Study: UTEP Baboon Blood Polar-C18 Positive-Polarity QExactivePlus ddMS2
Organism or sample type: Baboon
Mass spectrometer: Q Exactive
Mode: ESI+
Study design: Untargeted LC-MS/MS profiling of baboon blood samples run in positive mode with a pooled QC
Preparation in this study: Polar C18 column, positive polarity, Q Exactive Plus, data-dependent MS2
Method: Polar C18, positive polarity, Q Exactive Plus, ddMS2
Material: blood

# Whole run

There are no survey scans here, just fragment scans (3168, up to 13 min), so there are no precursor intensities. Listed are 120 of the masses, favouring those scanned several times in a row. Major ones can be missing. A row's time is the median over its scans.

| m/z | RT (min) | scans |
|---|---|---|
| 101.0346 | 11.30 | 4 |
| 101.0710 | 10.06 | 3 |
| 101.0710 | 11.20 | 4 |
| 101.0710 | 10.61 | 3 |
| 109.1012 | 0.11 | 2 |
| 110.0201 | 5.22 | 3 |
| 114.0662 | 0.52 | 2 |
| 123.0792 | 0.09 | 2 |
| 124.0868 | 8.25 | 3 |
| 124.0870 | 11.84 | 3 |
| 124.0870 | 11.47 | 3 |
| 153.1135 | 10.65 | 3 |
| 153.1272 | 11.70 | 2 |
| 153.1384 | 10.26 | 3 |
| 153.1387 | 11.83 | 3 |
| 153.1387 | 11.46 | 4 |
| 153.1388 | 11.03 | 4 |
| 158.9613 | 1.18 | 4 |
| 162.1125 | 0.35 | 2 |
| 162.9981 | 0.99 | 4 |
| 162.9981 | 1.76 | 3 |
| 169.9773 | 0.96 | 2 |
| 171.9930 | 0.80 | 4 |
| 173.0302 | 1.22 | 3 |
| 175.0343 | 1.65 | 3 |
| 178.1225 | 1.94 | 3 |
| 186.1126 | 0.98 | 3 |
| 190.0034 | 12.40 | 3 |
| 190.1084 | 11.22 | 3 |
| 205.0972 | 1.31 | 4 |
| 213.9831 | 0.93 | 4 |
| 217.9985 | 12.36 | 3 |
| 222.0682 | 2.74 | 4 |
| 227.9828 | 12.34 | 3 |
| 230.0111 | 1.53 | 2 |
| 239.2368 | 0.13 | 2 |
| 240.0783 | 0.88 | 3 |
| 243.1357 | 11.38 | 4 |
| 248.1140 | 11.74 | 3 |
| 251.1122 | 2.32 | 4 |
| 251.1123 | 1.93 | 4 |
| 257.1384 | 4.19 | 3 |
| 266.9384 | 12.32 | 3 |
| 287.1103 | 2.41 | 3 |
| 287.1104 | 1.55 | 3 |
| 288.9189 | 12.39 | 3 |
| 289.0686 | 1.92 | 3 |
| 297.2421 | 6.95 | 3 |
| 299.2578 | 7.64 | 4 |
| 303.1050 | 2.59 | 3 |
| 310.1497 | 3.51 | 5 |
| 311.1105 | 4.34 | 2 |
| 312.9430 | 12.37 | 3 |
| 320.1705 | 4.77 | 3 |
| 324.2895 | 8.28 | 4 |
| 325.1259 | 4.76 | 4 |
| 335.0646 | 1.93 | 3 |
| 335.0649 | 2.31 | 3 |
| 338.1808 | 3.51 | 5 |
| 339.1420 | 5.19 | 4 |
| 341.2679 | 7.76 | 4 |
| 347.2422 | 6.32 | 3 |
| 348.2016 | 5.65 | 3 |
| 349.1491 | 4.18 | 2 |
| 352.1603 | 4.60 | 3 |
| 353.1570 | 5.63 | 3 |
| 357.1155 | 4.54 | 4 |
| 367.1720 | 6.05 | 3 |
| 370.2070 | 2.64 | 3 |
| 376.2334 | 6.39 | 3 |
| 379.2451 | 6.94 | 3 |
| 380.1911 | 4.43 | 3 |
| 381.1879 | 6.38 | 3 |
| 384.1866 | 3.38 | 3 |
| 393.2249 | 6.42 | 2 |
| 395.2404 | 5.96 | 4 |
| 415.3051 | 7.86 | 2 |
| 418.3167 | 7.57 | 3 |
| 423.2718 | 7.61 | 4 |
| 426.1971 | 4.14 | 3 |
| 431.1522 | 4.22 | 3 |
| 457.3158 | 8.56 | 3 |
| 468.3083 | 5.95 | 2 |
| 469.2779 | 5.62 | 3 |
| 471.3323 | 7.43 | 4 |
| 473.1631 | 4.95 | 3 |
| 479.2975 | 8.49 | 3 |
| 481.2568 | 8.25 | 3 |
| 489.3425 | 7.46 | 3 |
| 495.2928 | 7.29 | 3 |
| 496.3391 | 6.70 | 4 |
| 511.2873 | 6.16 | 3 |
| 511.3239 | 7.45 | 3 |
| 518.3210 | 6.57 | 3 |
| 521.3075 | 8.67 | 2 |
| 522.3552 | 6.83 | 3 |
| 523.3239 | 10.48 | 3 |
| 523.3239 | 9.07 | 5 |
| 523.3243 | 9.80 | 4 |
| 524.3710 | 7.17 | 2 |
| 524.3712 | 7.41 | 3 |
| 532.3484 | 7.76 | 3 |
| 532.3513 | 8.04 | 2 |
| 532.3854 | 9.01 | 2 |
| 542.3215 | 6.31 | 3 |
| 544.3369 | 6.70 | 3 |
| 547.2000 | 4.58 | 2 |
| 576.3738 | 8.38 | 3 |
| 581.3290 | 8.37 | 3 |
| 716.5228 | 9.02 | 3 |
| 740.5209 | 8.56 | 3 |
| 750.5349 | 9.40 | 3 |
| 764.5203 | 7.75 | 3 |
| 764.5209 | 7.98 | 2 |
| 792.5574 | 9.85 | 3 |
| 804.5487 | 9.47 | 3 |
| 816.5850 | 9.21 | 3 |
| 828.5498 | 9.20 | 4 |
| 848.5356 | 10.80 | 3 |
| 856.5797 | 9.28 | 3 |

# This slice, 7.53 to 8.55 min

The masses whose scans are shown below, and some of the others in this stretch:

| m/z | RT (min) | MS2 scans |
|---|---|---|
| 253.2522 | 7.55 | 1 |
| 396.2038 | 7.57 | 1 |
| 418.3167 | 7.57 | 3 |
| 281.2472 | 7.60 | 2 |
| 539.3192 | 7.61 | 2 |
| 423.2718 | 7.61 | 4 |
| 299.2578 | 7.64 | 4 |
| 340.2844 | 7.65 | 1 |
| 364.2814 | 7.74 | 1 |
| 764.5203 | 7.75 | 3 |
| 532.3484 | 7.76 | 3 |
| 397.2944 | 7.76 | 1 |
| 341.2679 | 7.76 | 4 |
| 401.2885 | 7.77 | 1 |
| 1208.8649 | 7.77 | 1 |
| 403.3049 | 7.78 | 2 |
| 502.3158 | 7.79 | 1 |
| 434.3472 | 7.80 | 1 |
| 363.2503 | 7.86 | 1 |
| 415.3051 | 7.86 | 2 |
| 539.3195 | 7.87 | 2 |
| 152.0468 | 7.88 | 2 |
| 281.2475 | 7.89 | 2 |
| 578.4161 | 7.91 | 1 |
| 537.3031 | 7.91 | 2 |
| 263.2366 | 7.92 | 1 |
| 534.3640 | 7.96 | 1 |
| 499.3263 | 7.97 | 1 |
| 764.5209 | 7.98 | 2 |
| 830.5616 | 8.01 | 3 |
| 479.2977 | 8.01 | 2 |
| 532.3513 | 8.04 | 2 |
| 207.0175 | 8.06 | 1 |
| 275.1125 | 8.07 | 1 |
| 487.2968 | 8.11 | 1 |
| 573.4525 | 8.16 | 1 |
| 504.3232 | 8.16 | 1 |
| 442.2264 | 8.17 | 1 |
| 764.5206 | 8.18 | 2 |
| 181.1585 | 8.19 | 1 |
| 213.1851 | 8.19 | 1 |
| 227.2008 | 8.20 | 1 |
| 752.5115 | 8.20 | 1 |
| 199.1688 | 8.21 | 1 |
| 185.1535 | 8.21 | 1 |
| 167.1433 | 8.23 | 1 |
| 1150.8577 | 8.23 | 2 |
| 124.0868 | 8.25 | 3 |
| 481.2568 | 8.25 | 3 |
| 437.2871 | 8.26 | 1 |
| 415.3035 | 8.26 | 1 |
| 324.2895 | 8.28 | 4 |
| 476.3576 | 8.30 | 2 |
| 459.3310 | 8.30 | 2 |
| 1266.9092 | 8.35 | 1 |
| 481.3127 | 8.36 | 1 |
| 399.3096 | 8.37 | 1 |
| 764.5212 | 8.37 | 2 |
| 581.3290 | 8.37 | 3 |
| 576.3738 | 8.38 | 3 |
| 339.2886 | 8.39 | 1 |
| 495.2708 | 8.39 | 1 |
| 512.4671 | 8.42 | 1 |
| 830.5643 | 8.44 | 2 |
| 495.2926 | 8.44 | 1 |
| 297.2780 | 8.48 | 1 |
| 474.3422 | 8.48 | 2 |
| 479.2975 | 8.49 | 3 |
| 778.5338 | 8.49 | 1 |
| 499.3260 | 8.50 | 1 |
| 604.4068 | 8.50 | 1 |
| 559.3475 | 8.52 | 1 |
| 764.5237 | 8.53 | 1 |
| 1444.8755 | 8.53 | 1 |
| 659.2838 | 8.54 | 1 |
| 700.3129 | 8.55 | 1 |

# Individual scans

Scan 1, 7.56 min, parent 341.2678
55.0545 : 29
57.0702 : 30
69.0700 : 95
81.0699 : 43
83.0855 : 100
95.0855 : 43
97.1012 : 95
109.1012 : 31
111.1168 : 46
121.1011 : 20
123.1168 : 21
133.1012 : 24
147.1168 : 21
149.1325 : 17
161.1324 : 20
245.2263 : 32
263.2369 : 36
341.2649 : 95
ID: Small ions: 149.1325 C11H17+, 133.1012 C10H13+, 123.1168 C9H15+, 121.1011 C9H13+, 111.1168 C8H15+, 109.1012 C8H13+, 97.1012 C7H13+, 95.0855 C7H11+, 83.0855 C6H11+, 81.0699 C6H9+, 69.0700 C5H9+, 57.0702 C4H9+, 55.0545 C4H7+.

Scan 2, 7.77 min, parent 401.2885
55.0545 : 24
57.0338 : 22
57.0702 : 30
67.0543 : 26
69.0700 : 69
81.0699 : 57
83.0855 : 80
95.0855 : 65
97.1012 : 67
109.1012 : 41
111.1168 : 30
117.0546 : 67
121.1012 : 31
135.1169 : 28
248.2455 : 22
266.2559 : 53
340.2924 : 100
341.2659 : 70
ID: Ion C22H41O6+, likely [M+H]+ of C22H40O6; structure open. Another ion of the same compound would help confirm this.
Fragment ions: 55.0545 = C4H7+ | 57.0338 = C3H5O+ | 57.0702 = C4H9+ | 67.0543 = C5H7+ | 69.0700 = C5H9+ | 81.0699 = C6H9+ | 83.0855 = C6H11+ | 95.0855 = C7H11+ | 97.1012 = C7H13+ | 109.1012 = C8H13+ | 111.1168 = C8H15+ | 117.0546 = C5H9O3+ | 121.1012 = C9H13+ | 135.1169 = C10H15+

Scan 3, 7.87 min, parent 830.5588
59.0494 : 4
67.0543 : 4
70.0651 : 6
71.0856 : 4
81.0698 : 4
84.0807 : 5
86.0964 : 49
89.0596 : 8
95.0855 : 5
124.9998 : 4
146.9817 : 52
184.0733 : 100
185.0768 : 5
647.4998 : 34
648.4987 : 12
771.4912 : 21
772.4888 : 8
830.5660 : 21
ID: Small ions: 89.0596 C4H9O2+, 86.0964 C5H12N+, 84.0807 C5H10N+, 70.0651 C4H8N+.

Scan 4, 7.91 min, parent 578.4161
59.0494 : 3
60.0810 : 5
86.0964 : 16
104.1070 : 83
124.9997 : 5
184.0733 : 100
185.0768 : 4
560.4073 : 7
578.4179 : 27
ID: Level 3: LPC 22:1 | C30H60NO7P | [M+H]+. The chain is known only by its carbons and double bonds.
Fragment ions: 60.0810 = C3H10N+ | 86.0964 = C5H12N+ | 104.1070 = C5H14NO+ | 124.9997 = C2H6O4P+ | 184.0733 = C5H15NO4P+ | 560.4073 = C30H59NO6P+ (H2O lost) | 578.4179 = C30H61NO7P+ (precursor)

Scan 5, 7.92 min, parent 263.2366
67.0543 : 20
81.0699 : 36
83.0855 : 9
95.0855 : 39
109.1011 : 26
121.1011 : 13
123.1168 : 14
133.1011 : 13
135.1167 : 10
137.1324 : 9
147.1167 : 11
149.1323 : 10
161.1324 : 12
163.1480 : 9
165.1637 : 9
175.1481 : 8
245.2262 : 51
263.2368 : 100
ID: The ion is C18H31O+.
Fragment ions: 67.0543 = C5H7+ (C13H24O lost) | 81.0699 = C6H9+ (C12H22O lost) | 83.0855 = C6H11+ (C12H20O lost) | 95.0855 = C7H11+ (C11H20O lost) | 109.1011 = C8H13+ (C10H18O lost) | 121.1011 = C9H13+ (C9H18O lost) | 123.1168 = C9H15+ (C9H16O lost) | 133.1011 = C10H13+ (C8H18O lost) | 135.1167 = C10H15+ (C8H16O lost) | 137.1324 = C10H17+ (C8H14O lost) | 147.1167 = C11H15+ (C7H16O lost) | 149.1323 = C11H17+ (C7H14O lost) | 161.1324 = C12H17+ (C6H14O lost) | 163.1480 = C12H19+ (C6H12O lost) | 165.1637 = C12H21+ (C6H10O lost) | 175.1481 = C13H19+ (C5H12O lost) | 245.2262 = C18H29+ (H2O lost) | 263.2368 = C18H31O+ (precursor)

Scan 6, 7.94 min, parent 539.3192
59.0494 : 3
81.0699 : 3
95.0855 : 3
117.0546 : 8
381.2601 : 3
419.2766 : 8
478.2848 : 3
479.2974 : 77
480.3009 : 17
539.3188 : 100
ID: Ion C27H48NaO9+, likely [M+Na]+ of C27H48O9; structure open.
Fragment ions: 117.0546 = C5H9O3+ | 419.2766 = C23H40NaO5+ (C4H8O4 lost) | 479.2974 = C25H44NaO7+ (C2H4O2 lost) | 539.3188 = C27H48NaO9+ (precursor)

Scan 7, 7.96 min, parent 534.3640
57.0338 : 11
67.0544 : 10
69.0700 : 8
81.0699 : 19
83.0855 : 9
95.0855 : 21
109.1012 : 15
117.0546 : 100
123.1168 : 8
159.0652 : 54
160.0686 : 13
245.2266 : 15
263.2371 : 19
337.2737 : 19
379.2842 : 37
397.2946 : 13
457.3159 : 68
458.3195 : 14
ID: Ion C27H52NO9+, likely [M+NH4]+ of C27H48O9; structure open. Another ion of the same compound would help confirm this.
Fragment ions: 57.0338 = C3H5O+ | 67.0544 = C5H7+ | 69.0700 = C5H9+ | 81.0699 = C6H9+ | 83.0855 = C6H11+ | 95.0855 = C7H11+ | 109.1012 = C8H13+ | 117.0546 = C5H9O3+ | 123.1168 = C9H15+ | 159.0652 = C7H11O4+ | 245.2266 = C18H29+ | 263.2371 = C18H31O+ | 337.2737 = C21H37O3+ (C6H15NO6 lost) | 397.2946 = C23H41O5+ (C4H11NO4 lost) | 457.3159 = C25H45O7+ (C2H7NO2 lost)

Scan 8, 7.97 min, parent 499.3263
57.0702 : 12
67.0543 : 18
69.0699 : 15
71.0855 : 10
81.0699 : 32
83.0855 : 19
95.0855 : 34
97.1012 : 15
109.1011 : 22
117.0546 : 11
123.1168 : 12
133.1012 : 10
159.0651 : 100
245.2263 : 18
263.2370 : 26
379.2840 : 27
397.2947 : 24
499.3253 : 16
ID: Appears at about the same time as scan 7, and together they fit one molecule, C27H48O9, as [M+NH4]+ there and [M+H-H2O]+ here. That would make the ion C27H47O8+.
Chance of each structure for C27H46O8 [M+H]+: 2,3-diacetyloxypropyl 12-acetyloxyoctadec-9-enoate, CCCCCCC(CC=CCCCCCCCC(=O)OCC(COC(C)=O)OC(C)=O)OC(C)=O, p=26% | 2,3-diacetyloxypropyl (E)-3-acetyloxyoctadec-9-enoate, CCCCCCCCC=CCCCCCC(CC(=O)OCC(COC(C)=O)OC(C)=O)OC(C)=O, p=6% | other, p=68%
Fragment ions: 57.0702 = C4H9+ | 67.0543 = C5H7+ | 69.0699 = C5H9+ | 71.0855 = C5H11+ | 81.0699 = C6H9+ | 83.0855 = C6H11+ | 95.0855 = C7H11+ | 97.1012 = C7H13+ | 109.1011 = C8H13+ | 117.0546 = C5H9O3+ | 123.1168 = C9H15+ | 133.1012 = C10H13+ | 159.0651 = C7H11O4+ | 245.2263 = C18H29+ | 263.2370 = C18H31O+ | 379.2840 = C23H39O4+ (C4H8O4 lost) | 397.2947 = C23H41O5+ (C4H6O3 lost) | 499.3253 = C27H47O8+ (precursor)

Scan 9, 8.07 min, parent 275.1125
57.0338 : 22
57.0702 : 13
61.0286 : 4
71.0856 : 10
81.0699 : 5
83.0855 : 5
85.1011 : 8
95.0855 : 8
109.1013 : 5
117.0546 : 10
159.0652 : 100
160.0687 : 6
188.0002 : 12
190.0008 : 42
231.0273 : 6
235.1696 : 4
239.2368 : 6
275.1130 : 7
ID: Tentative composition C12H19O7+.
Fragment ions: 57.0338 = C3H5O+ | 57.0702 = C4H9+ | 71.0856 = C5H11+ | 81.0699 = C6H9+ (C6H10O7 lost) | 83.0855 = C6H11+ (C6H8O7 lost) | 85.1011 = C6H13+ (C6H6O7 lost) | 95.0855 = C7H11+ (C5H8O7 lost) | 109.1013 = C8H13+ (C4H6O7 lost) | 117.0546 = C5H9O3+ (C7H10O4 lost) | 159.0652 = C7H11O4+ (C5H8O3 lost) | 275.1130 = C12H19O7+ (precursor)

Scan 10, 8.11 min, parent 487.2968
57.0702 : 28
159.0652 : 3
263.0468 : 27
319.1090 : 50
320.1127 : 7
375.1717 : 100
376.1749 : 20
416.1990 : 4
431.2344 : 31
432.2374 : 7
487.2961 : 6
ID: Tentatively CC(C)(C)c1cc2c(c(C(C)(C)C)c1)OP(=O)(O)Oc1c(cc(C(C)(C)C)cc1C(C)(C)C)C2 (C29H43O4P, [M+H]+). Class: Organic phosphoric acids and derivatives.
Chance of each structure for C29H43O4P [M+H]+: CC(C)(C)c1cc2c(c(C(C)(C)C)c1)OP(=O)(O)Oc1c(cc(C(C)(C)C)cc1C(C)(C)C)C2, p=52% | CC(C)(C)c1ccc2c(C(C)(C)C)c1Cc1c(C(C)(C)C)ccc(c1C(C)(C)C)OP(=O)(O)O2, p=4% | COP1(=O)Oc2c(cc(C(C)(C)C)cc2C(C)(C)C)-c2cc(C(C)(C)C)cc(C(C)(C)C)c2O1, p=4% | CC(C)(C)c1cc2c(c(C(C)(C)C)c1)Cc1c(cc(C(C)(C)C)cc1C(C)(C)C)OP(=O)(O)O2, p=4% | other, p=36%
Fragment ions: 57.0702 = C4H9+ | 263.0468 = C13H12O4P+ | 319.1090 = C17H20O4P+ (C12H24 lost) | 375.1717 = C21H28O4P+ (C8H16 lost) | 431.2344 = C25H36O4P+ (C4H8 lost) | 487.2961 = C29H44O4P+ (precursor)

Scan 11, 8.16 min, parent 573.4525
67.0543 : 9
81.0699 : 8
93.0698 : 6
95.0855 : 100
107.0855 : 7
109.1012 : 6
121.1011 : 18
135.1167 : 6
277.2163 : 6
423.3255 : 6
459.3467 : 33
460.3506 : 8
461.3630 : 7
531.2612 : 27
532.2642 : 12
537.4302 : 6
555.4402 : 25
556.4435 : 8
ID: Formula candidates: C36H61O5+, score 0.71. If C36H61O5+: assigned ions: 555.4402 C36H59O4+, 537.4302 C36H57O3+, 461.3630 C29H49O4+, 459.3467 C29H47O4+, 277.2163 C18H29O2+, 135.1167 C10H15+, 121.1011 C9H13+, 109.1012 C8H13+, 107.0855 C8H11+, 95.0855 C7H11+, 93.0698 C7H9+, 81.0699 C6H9+, 67.0543 C5H7+.

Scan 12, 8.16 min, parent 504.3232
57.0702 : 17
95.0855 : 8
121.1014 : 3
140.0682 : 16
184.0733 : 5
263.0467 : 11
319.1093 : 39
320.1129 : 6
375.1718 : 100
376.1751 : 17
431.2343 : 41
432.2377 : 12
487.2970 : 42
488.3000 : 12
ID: Comes out with scan 10, and the two masses fit one molecule, C29H43O4P, as [M+H]+ there and [M+NH4]+ here. Tentatively CC(C)(C)c1cc2c(c(C(C)(C)C)c1)OP(=O)(O)Oc1c(cc(C(C)(C)C)cc1C(C)(C)C)C2 (C29H43O4P, [M+NH4]+).
Chance of each structure for C29H43O4P [M+NH4]+: CC(C)(C)c1cc2c(c(C(C)(C)C)c1)OP(=O)(O)Oc1c(cc(C(C)(C)C)cc1C(C)(C)C)C2, p=60% | other, p=40%
Fragment ions: 57.0702 = C4H9+ | 95.0855 = C7H11+ | 184.0733 = C5H15NO4P+ | 263.0467 = C13H12O4P+ | 319.1093 = C17H20O4P+ (C12H27N lost) | 375.1718 = C21H28O4P+ (C8H19N lost) | 431.2343 = C25H36O4P+ (C4H11N lost) | 487.2970 = C29H44O4P+ (NH3 lost)

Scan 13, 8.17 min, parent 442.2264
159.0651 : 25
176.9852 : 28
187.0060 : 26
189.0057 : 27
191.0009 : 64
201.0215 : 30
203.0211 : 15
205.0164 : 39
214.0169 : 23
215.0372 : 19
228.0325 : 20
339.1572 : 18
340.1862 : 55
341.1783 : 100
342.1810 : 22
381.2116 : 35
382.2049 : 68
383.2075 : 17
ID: Mass differences fit C2H4O2 to 382.2049. Small ions: 159.0651 C7H11O4+.

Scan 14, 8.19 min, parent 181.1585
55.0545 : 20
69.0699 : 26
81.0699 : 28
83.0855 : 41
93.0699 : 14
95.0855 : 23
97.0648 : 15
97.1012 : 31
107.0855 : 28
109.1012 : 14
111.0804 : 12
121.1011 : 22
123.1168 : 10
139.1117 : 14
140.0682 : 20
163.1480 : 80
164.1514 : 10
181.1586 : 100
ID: The ion is C12H21O+.
Fragment ions: 55.0545 = C4H7+ (C8H14O lost) | 69.0699 = C5H9+ (C7H12O lost) | 81.0699 = C6H9+ (C6H12O lost) | 83.0855 = C6H11+ (C6H10O lost) | 93.0699 = C7H9+ (C5H12O lost) | 95.0855 = C7H11+ (C5H10O lost) | 97.0648 = C6H9O+ (C6H12 lost) | 97.1012 = C7H13+ (C5H8O lost) | 107.0855 = C8H11+ (C4H10O lost) | 109.1012 = C8H13+ (C4H8O lost) | 111.0804 = C7H11O+ (C5H10 lost) | 121.1011 = C9H13+ (C3H8O lost) | 123.1168 = C9H15+ (C3H6O lost) | 139.1117 = C9H15O+ (C3H6 lost) | 163.1480 = C12H19+ (H2O lost) | 181.1586 = C12H21O+ (precursor)

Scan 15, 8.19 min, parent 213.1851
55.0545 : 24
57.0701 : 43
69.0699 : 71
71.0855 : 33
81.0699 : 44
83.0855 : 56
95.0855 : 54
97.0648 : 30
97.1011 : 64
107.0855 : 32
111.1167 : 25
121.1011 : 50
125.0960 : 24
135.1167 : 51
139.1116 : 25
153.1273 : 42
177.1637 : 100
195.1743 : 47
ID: The ion is C13H25O2+.
Chance of each structure: 13-Hydroxytridecanoic acid, O=C(O)CCCCCCCCCCCCO as [M+H-H2O]+, p=4% | delta-Tridecalactone, CCCCCCCCC1CCCC(=O)O1 as [M+H]+, p=4% | 8-hydroxytridecanoic acid, CCCCCC(O)CCCCCCC(=O)O as [M+H-H2O]+, p=3% | other, p=89%
Fragment ions: 55.0545 = C4H7+ (C9H18O2 lost) | 57.0701 = C4H9+ (C9H16O2 lost) | 69.0699 = C5H9+ (C8H16O2 lost) | 71.0855 = C5H11+ (C8H14O2 lost) | 81.0699 = C6H9+ (C7H16O2 lost) | 83.0855 = C6H11+ (C7H14O2 lost) | 95.0855 = C7H11+ (C6H14O2 lost) | 97.0648 = C6H9O+ (C7H16O lost) | 97.1011 = C7H13+ (C6H12O2 lost) | 107.0855 = C8H11+ | 111.1167 = C8H15+ (C5H10O2 lost) | 125.0960 = C8H13O+ (C5H12O lost) | 135.1167 = C10H15+ | 139.1116 = C9H15O+ (C4H10O lost) | 153.1273 = C10H17O+ (C3H8O lost) | 177.1637 = C13H21+ (2 H2O lost) | 195.1743 = C13H23O+ (H2O lost)

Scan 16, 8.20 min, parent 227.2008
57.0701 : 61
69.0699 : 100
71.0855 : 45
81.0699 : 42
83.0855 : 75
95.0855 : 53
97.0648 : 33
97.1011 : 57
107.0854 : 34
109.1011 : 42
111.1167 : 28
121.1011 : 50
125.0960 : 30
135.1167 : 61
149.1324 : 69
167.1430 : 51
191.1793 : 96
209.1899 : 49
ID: The ion is C14H27O2+.
Fragment ions: 57.0701 = C4H9+ (C10H18O2 lost) | 69.0699 = C5H9+ (C9H18O2 lost) | 71.0855 = C5H11+ (C9H16O2 lost) | 81.0699 = C6H9+ (C8H18O2 lost) | 83.0855 = C6H11+ (C8H16O2 lost) | 95.0855 = C7H11+ (C7H16O2 lost) | 97.0648 = C6H9O+ (C8H18O lost) | 97.1011 = C7H13+ (C7H14O2 lost) | 107.0854 = C8H11+ | 109.1011 = C8H13+ (C6H14O2 lost) | 111.1167 = C8H15+ (C6H12O2 lost) | 121.1011 = C9H13+ | 125.0960 = C8H13O+ (C6H14O lost) | 149.1324 = C11H17+ | 167.1430 = C11H19O+ (C3H8O lost) | 191.1793 = C14H23+ (2 H2O lost) | 209.1899 = C14H25O+ (H2O lost)

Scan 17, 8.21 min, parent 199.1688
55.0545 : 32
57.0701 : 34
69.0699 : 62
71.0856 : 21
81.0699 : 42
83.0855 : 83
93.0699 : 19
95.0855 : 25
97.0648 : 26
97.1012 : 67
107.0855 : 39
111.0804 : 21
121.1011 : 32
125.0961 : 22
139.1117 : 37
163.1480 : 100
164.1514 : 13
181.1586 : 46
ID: The ion is C12H23O2+.
Chance of each structure: 5-Dodecanolide, CCCCCCCC1CCCC(=O)O1 as [M+H]+, p=9% | 3-hydroxylauric acid, CCCCCCCCCC(O)CC(=O)O as [M+H-H2O]+, p=6% | 12-Hydroxy lauric acid, O=C(O)CCCCCCCCCCCO as [M+H-H2O]+, p=4% | other, p=81%
Fragment ions: 55.0545 = C4H7+ (C8H16O2 lost) | 57.0701 = C4H9+ (C8H14O2 lost) | 69.0699 = C5H9+ (C7H14O2 lost) | 71.0856 = C5H11+ (C7H12O2 lost) | 81.0699 = C6H9+ (C6H14O2 lost) | 83.0855 = C6H11+ (C6H12O2 lost) | 93.0699 = C7H9+ | 95.0855 = C7H11+ (C5H12O2 lost) | 97.0648 = C6H9O+ (C6H14O lost) | 97.1012 = C7H13+ (C5H10O2 lost) | 107.0855 = C8H11+ | 111.0804 = C7H11O+ (C5H12O lost) | 121.1011 = C9H13+ | 125.0961 = C8H13O+ (C4H10O lost) | 139.1117 = C9H15O+ (C3H8O lost) | 163.1480 = C12H19+ (2 H2O lost) | 181.1586 = C12H21O+ (H2O lost)

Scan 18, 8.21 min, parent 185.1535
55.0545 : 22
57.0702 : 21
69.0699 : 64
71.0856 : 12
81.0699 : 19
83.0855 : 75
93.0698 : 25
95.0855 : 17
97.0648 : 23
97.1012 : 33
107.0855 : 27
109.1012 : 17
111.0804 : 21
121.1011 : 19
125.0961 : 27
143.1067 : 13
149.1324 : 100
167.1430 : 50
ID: The ion is C11H21O2+.
Fragment ions: 55.0545 = C4H7+ (C7H14O2 lost) | 57.0702 = C4H9+ (C7H12O2 lost) | 69.0699 = C5H9+ (C6H12O2 lost) | 71.0856 = C5H11+ (C6H10O2 lost) | 81.0699 = C6H9+ (C5H12O2 lost) | 83.0855 = C6H11+ (C5H10O2 lost) | 93.0698 = C7H9+ | 95.0855 = C7H11+ (C4H10O2 lost) | 97.0648 = C6H9O+ (C5H12O lost) | 97.1012 = C7H13+ (C4H8O2 lost) | 107.0855 = C8H11+ | 109.1012 = C8H13+ (C3H8O2 lost) | 111.0804 = C7H11O+ (C4H10O lost) | 121.1011 = C9H13+ | 125.0961 = C8H13O+ (C3H8O lost) | 143.1067 = C8H15O2+ (C3H6 lost) | 149.1324 = C11H17+ (2 H2O lost) | 167.1430 = C11H19O+ (H2O lost)

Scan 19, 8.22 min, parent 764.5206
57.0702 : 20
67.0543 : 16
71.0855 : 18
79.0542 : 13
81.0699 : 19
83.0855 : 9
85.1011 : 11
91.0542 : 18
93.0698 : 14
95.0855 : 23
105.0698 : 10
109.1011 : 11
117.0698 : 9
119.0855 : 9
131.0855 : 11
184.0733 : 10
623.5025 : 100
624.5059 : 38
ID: The ion is C43H75NO8P+. Class: Glycerophospholipids.
Fragment ions: 57.0702 = C4H9+ | 67.0543 = C5H7+ | 71.0855 = C5H11+ | 79.0542 = C6H7+ | 81.0699 = C6H9+ | 83.0855 = C6H11+ | 85.1011 = C6H13+ | 91.0542 = C7H7+ | 93.0698 = C7H9+ | 95.0855 = C7H11+ | 105.0698 = C8H9+ | 109.1011 = C8H13+ | 117.0698 = C9H9+ | 119.0855 = C9H11+ | 131.0855 = C10H11+ | 184.0733 = C5H15NO4P+ | 623.5025 = C41H67O4+ (C2H8NO4P lost)

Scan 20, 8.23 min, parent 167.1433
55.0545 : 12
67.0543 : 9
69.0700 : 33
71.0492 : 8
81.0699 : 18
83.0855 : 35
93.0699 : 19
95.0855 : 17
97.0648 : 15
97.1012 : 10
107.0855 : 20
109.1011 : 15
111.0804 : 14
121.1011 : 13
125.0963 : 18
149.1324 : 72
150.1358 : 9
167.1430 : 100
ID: The ion is C11H19O+.
Fragment ions: 55.0545 = C4H7+ (C7H12O lost) | 67.0543 = C5H7+ (C6H12O lost) | 69.0700 = C5H9+ (C6H10O lost) | 71.0492 = C4H7O+ (C7H12 lost) | 81.0699 = C6H9+ (C5H10O lost) | 83.0855 = C6H11+ (C5H8O lost) | 93.0699 = C7H9+ (C4H10O lost) | 95.0855 = C7H11+ (C4H8O lost) | 97.0648 = C6H9O+ (C5H10 lost) | 97.1012 = C7H13+ (C4H6O lost) | 107.0855 = C8H11+ (C3H8O lost) | 109.1011 = C8H13+ (C3H6O lost) | 111.0804 = C7H11O+ (C4H8 lost) | 121.1011 = C9H13+ (C2H6O lost) | 125.0963 = C8H13O+ (C3H6 lost) | 149.1324 = C11H17+ (H2O lost) | 167.1430 = C11H19O+ (precursor)

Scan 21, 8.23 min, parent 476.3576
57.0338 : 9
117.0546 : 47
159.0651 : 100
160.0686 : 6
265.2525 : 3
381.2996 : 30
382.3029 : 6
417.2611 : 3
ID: Tentative composition C25H50NO7+.
Fragment ions: 57.0338 = C3H5O+ | 117.0546 = C5H9O3+ | 159.0651 = C7H11O4+ | 381.2996 = C23H41O4+

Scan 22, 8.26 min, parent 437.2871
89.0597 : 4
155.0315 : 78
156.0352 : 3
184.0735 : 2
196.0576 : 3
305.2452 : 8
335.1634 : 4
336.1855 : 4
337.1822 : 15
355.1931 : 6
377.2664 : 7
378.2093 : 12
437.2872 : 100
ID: Ion C23H42NaO6+, likely [M+Na]+ of C23H42O6; structure open.
Fragment ions: 155.0315 = C5H8NaO4+ | 305.2452 = C18H34NaO2+ (C5H8O4 lost) | 377.2664 = C21H38NaO4+ (C2H4O2 lost) | 437.2872 = C23H42NaO6+ (precursor)

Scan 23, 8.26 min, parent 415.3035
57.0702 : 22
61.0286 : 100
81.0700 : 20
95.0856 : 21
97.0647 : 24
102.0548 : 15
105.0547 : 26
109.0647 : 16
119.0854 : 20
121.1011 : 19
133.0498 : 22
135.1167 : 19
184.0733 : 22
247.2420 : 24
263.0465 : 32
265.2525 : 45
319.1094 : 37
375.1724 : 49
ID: Ion C23H43O6+, likely [M+H]+ of C23H42O6; structure open. Another ion of the same compound would help confirm this.
Fragment ions: 57.0702 = C4H9+ | 61.0286 = C2H5O2+ | 81.0700 = C6H9+ | 95.0856 = C7H11+ | 97.0647 = C6H9O+ | 105.0547 = C4H9O3+ | 109.0647 = C7H9O+ | 119.0854 = C9H11+ | 121.1011 = C9H13+ | 133.0498 = C5H9O4+ | 135.1167 = C10H15+ | 247.2420 = C18H31+ (C5H12O6 lost) | 265.2525 = C18H33O+ (C5H10O5 lost)

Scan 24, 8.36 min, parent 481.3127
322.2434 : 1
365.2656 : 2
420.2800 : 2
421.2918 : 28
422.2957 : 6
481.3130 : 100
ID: [M+Na]+ of C25H46O7; a weak lead is CCCCCCCCCCCCCCCC(CC(=O)OC(CO)COC(C)=O)OC(C)=O or something close to it.
Chance of each structure for C25H46O7 [M+Na]+: CCCCCCCCCCCCCCCC(CC(=O)OC(CO)COC(C)=O)OC(C)=O, p=16% | other, p=84%
Fragment ions: 365.2656 = C20H38NaO4+ (C5H8O3 lost) | 421.2918 = C23H42NaO5+ (C2H4O2 lost) | 481.3130 = C25H46NaO7+ (precursor)

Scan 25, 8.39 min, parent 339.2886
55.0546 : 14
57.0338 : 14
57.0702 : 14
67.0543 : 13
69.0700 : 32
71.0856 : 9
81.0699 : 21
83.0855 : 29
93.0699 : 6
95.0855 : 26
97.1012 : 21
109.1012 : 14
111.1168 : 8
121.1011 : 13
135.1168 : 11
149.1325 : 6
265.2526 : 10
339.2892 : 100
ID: The ion is C21H39O3+. Class: Glycerolipids.
Fragment ions: 55.0546 = C4H7+ | 57.0338 = C3H5O+ | 57.0702 = C4H9+ | 67.0543 = C5H7+ | 69.0700 = C5H9+ | 71.0856 = C5H11+ | 81.0699 = C6H9+ | 83.0855 = C6H11+ | 93.0699 = C7H9+ | 95.0855 = C7H11+ | 97.1012 = C7H13+ | 109.1012 = C8H13+ | 111.1168 = C8H15+ | 121.1011 = C9H13+ | 135.1168 = C10H15+ | 149.1325 = C11H17+ (C10H22O3 lost) | 265.2526 = C18H33O+ (C3H6O2 lost) | 339.2892 = C21H39O3+ (precursor)

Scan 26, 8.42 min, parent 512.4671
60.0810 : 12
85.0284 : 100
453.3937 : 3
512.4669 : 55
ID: Lipid: CAR 24:0 (C31H61NO4, [M+H]+).
Fragment ions: 60.0810 = C3H10N+ | 85.0284 = C4H5O2+ | 512.4669 = C31H62NO4+ (precursor)

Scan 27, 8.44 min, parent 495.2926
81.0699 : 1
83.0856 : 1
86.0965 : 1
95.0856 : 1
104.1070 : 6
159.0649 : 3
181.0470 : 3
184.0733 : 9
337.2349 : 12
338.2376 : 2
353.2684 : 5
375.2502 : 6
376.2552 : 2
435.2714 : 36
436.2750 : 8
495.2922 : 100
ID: Ion C25H44NaO8+, likely [M+Na]+ of C25H44O8; structure open. Class: Carboxylic acids and derivatives.
Fragment ions: 159.0649 = C7H11O4+ | 181.0470 = C7H10NaO4+ | 337.2349 = C18H34NaO4+ (C7H10O4 lost) | 353.2684 = C21H37O4+ (C4H7NaO4 lost) | 375.2502 = C21H36NaO4+ (C4H8O4 lost) | 435.2714 = C23H40NaO6+ (C2H4O2 lost) | 495.2922 = C25H44NaO8+ (precursor)

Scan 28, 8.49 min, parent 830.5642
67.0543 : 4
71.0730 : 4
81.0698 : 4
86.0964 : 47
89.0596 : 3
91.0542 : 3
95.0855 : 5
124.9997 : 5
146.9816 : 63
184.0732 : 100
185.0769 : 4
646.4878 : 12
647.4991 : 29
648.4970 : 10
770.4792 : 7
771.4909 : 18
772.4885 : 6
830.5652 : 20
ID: The ion is C46H82NNaO8P+.
Fragment ions: 81.0698 = C6H9+ | 86.0964 = C5H12N+ | 95.0855 = C7H11+ | 146.9816 = C2H5NaO4P+ | 771.4909 = C43H73NaO8P+ (C3H9N lost) | 772.4885 = C42H72NNaO8P+ (C4H10 lost) | 830.5652 = C46H82NNaO8P+ (precursor)

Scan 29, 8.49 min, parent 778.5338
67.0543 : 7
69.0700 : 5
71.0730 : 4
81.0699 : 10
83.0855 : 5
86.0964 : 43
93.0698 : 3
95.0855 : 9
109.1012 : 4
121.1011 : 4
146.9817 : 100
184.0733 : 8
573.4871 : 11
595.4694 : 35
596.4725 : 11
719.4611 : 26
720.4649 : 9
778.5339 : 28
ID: Ion C42H78NNaO8P+, likely [M+Na]+ of C42H78NO8P; structure open. Class: Glycerophospholipids.
Fragment ions: 67.0543 = C5H7+ | 69.0700 = C5H9+ | 81.0699 = C6H9+ | 83.0855 = C6H11+ | 86.0964 = C5H12N+ | 95.0855 = C7H11+ | 121.1011 = C9H13+ | 146.9817 = C2H5NaO4P+ | 719.4611 = C39H69NaO8P+ (C3H9N lost) | 778.5339 = C42H78NNaO8P+ (precursor)

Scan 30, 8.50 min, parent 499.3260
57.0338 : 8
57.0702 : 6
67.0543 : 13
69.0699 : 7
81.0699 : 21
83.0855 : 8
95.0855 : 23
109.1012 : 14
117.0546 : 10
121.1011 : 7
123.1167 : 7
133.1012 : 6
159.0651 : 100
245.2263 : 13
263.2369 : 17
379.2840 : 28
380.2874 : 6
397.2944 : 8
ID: Ion C27H47O8+, likely [M+H]+ of C27H46O8; structure open. Class: Glycerolipids.
Chance of each structure for C27H46O8 [M+H]+: 2,3-diacetyloxypropyl 12-acetyloxyoctadec-9-enoate, CCCCCCC(CC=CCCCCCCCC(=O)OCC(COC(C)=O)OC(C)=O)OC(C)=O, p=26% | 2,3-diacetyloxypropyl (E)-3-acetyloxyoctadec-9-enoate, CCCCCCCCC=CCCCCCC(CC(=O)OCC(COC(C)=O)OC(C)=O)OC(C)=O, p=6% | other, p=68%
Fragment ions: 57.0338 = C3H5O+ | 57.0702 = C4H9+ | 67.0543 = C5H7+ | 69.0699 = C5H9+ | 81.0699 = C6H9+ | 83.0855 = C6H11+ | 95.0855 = C7H11+ | 109.1012 = C8H13+ | 117.0546 = C5H9O3+ | 121.1011 = C9H13+ | 123.1167 = C9H15+ | 133.1012 = C10H13+ | 159.0651 = C7H11O4+ | 245.2263 = C18H29+ | 263.2369 = C18H31O+ | 379.2840 = C23H39O4+ (C4H8O4 lost) | 397.2944 = C23H41O5+ (C4H6O3 lost)

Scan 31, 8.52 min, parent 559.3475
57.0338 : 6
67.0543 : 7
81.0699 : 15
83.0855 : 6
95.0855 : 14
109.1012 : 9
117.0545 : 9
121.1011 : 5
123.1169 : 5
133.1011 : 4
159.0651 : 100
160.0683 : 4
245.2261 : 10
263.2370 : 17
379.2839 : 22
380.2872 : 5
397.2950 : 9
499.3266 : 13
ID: Ion C29H51O10+, likely [M+H]+ of C29H50O10; structure open.
Chance of each structure for C29H50O10 [M+H]+: 2,3-diacetyloxypropyl 9,10-diacetyloxyoctadecanoate, CCCCCCCCC(OC(C)=O)C(CCCCCCCC(=O)OCC(COC(C)=O)OC(C)=O)OC(C)=O, p=11% | other, p=89%
Fragment ions: 57.0338 = C3H5O+ | 67.0543 = C5H7+ | 81.0699 = C6H9+ | 83.0855 = C6H11+ | 95.0855 = C7H11+ | 109.1012 = C8H13+ | 117.0545 = C5H9O3+ | 121.1011 = C9H13+ | 123.1169 = C9H15+ | 133.1011 = C10H13+ | 159.0651 = C7H11O4+ | 245.2261 = C18H29+ | 263.2370 = C18H31O+ | 379.2839 = C23H39O4+ (C6H12O6 lost) | 397.2950 = C23H41O5+ (C6H10O5 lost) | 499.3266 = C27H47O8+ (C2H4O2 lost)

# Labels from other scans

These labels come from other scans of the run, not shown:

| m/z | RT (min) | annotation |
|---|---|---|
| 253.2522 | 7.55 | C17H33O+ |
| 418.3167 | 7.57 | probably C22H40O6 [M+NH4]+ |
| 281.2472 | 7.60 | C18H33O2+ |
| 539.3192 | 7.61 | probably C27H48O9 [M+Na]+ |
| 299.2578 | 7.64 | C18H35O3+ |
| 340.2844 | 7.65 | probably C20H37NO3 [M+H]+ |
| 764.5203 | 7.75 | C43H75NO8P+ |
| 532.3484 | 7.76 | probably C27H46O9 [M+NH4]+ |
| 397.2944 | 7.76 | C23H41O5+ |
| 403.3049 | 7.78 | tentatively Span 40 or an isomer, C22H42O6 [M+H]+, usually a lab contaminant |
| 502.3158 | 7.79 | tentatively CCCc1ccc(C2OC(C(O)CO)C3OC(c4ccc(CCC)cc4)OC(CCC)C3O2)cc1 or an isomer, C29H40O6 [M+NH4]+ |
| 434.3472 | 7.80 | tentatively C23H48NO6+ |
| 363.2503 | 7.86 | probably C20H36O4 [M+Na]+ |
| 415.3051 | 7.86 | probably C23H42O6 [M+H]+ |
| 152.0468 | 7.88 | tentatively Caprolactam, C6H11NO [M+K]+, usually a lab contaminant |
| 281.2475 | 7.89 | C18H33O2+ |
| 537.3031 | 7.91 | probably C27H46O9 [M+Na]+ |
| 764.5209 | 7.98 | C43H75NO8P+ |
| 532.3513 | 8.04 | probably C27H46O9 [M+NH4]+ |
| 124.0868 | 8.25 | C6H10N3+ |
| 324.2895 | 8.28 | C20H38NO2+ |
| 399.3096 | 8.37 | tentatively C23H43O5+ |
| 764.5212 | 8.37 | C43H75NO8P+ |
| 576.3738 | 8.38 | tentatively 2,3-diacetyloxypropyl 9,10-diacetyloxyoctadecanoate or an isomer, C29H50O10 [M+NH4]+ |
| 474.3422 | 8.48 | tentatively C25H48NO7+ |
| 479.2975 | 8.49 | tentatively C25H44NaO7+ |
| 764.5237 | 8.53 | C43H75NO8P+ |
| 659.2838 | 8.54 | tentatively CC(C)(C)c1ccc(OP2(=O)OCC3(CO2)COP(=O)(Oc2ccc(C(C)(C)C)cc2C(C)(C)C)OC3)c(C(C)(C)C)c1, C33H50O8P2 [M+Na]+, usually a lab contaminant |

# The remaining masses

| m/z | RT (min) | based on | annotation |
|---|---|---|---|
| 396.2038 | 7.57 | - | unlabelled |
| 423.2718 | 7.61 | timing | probably [M+Na]+ of the molecule that gives 418.3167 (C22H40O6) |
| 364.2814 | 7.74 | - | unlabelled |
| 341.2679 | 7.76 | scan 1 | unlabelled |
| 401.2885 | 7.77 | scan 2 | probably C22H40O6 [M+H]+ |
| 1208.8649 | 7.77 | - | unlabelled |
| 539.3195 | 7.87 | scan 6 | probably C27H48O9 [M+Na]+ |
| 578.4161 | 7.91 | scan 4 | LPC 22:1, C30H60NO7P [M+H]+ |
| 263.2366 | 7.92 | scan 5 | C18H31O+ |
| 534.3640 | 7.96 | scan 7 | probably C27H48O9 [M+NH4]+ |
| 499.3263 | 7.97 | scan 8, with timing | probably [M+H-H2O]+ of the molecule that gives 534.3640 (C27H48O9) |
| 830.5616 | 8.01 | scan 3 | unlabelled |
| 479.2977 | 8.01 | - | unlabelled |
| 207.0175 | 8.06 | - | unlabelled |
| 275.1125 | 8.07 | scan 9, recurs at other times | tentatively C12H19O7+ (perhaps background, or a peak's tail) |
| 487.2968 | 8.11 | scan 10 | tentatively CC(C)(C)c1cc2c(c(C(C)(C)C)c1)OP(=O)(O)Oc1c(cc(C(C)(C)C)cc1C(C)(C)C)C2, C29H43O4P [M+H]+, usually a lab contaminant |
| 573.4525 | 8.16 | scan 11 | unlabelled |
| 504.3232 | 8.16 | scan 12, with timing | probably [M+NH4]+ of the molecule that gives 487.2968 (C29H43O4P), usually a lab contaminant |
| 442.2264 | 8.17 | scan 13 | unlabelled |
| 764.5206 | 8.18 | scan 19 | C43H75NO8P+ |
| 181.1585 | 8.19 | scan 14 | C12H21O+ |
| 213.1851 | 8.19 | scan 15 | C13H25O2+ |
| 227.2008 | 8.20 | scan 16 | C14H27O2+ |
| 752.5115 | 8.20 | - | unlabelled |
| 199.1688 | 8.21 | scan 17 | C12H23O2+ |
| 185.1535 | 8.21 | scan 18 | C11H21O2+ |
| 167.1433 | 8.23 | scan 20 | C11H19O+ |
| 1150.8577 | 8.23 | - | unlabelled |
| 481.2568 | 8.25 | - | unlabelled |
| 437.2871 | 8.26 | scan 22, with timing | probably [M+Na]+ of the molecule that gives 415.3035 (C23H42O6) |
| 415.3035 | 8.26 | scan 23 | probably C23H42O6 [M+H]+ |
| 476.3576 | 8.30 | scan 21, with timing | probably [M+NH4]+ of the molecule that gives 481.3127 (C25H46O7) |
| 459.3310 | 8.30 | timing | probably [M+H]+ of the molecule that gives 481.3127 (C25H46O7) |
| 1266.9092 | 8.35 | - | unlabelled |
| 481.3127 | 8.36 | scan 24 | tentatively CCCCCCCCCCCCCCCC(CC(=O)OC(CO)COC(C)=O)OC(C)=O or an isomer, C25H46O7 [M+Na]+ |
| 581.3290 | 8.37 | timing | probably [M+Na]+ of the molecule that gives 576.3738 (C29H50O10) |
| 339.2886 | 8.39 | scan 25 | C21H39O3+ |
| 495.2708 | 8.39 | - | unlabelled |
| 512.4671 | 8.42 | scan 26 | CAR 24:0, C31H61NO4 [M+H]+ |
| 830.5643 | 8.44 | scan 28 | C46H82NNaO8P+ |
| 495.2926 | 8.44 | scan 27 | probably C25H44O8 [M+Na]+ |
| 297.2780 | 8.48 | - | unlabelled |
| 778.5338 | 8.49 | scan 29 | probably C42H78NO8P [M+Na]+ |
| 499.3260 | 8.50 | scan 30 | probably C27H46O8 [M+H]+ |
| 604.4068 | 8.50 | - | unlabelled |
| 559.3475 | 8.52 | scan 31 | probably C29H50O10 [M+H]+ |
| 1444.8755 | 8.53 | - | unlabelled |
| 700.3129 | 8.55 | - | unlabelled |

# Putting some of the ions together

- At 7.57 min, 2 masses probably come from one molecule, C22H40O6: 418.3167 [M+NH4]+ and 423.2718 [M+Na]+.
- At 7.96 min, 2 masses probably come from one molecule, C27H48O9: 534.3640 [M+NH4]+ and 499.3263 [M+H-H2O]+.
- At 8.11 min, 2 masses probably come from one molecule, tentatively CC(C)(C)c1cc2c(c(C(C)(C)C)c1)OP(=O)(O)Oc1c(cc(C(C)(C)C)cc1C(C)(C)C)C2 (C29H43O4P), usually a lab contaminant: 487.2968 [M+H]+ and 504.3232 [M+NH4]+.
- At 8.26 min, 2 masses probably come from one molecule, C23H42O6: 415.3035 [M+H]+ and 437.2871 [M+Na]+.
- At 8.36 min, 3 masses probably come from one molecule, tentatively CCCCCCCCCCCCCCCC(CC(=O)OC(CO)COC(C)=O)OC(C)=O or an isomer (C25H46O7): 481.3127 [M+Na]+, 459.3310 [M+H]+ and 476.3576 [M+NH4]+.
- At 8.38 min, 2 masses probably come from one molecule, tentatively 2,3-diacetyloxypropyl 9,10-diacetyloxyoctadecanoate or an isomer (C29H50O10): 576.3738 [M+NH4]+ and 581.3290 [M+Na]+.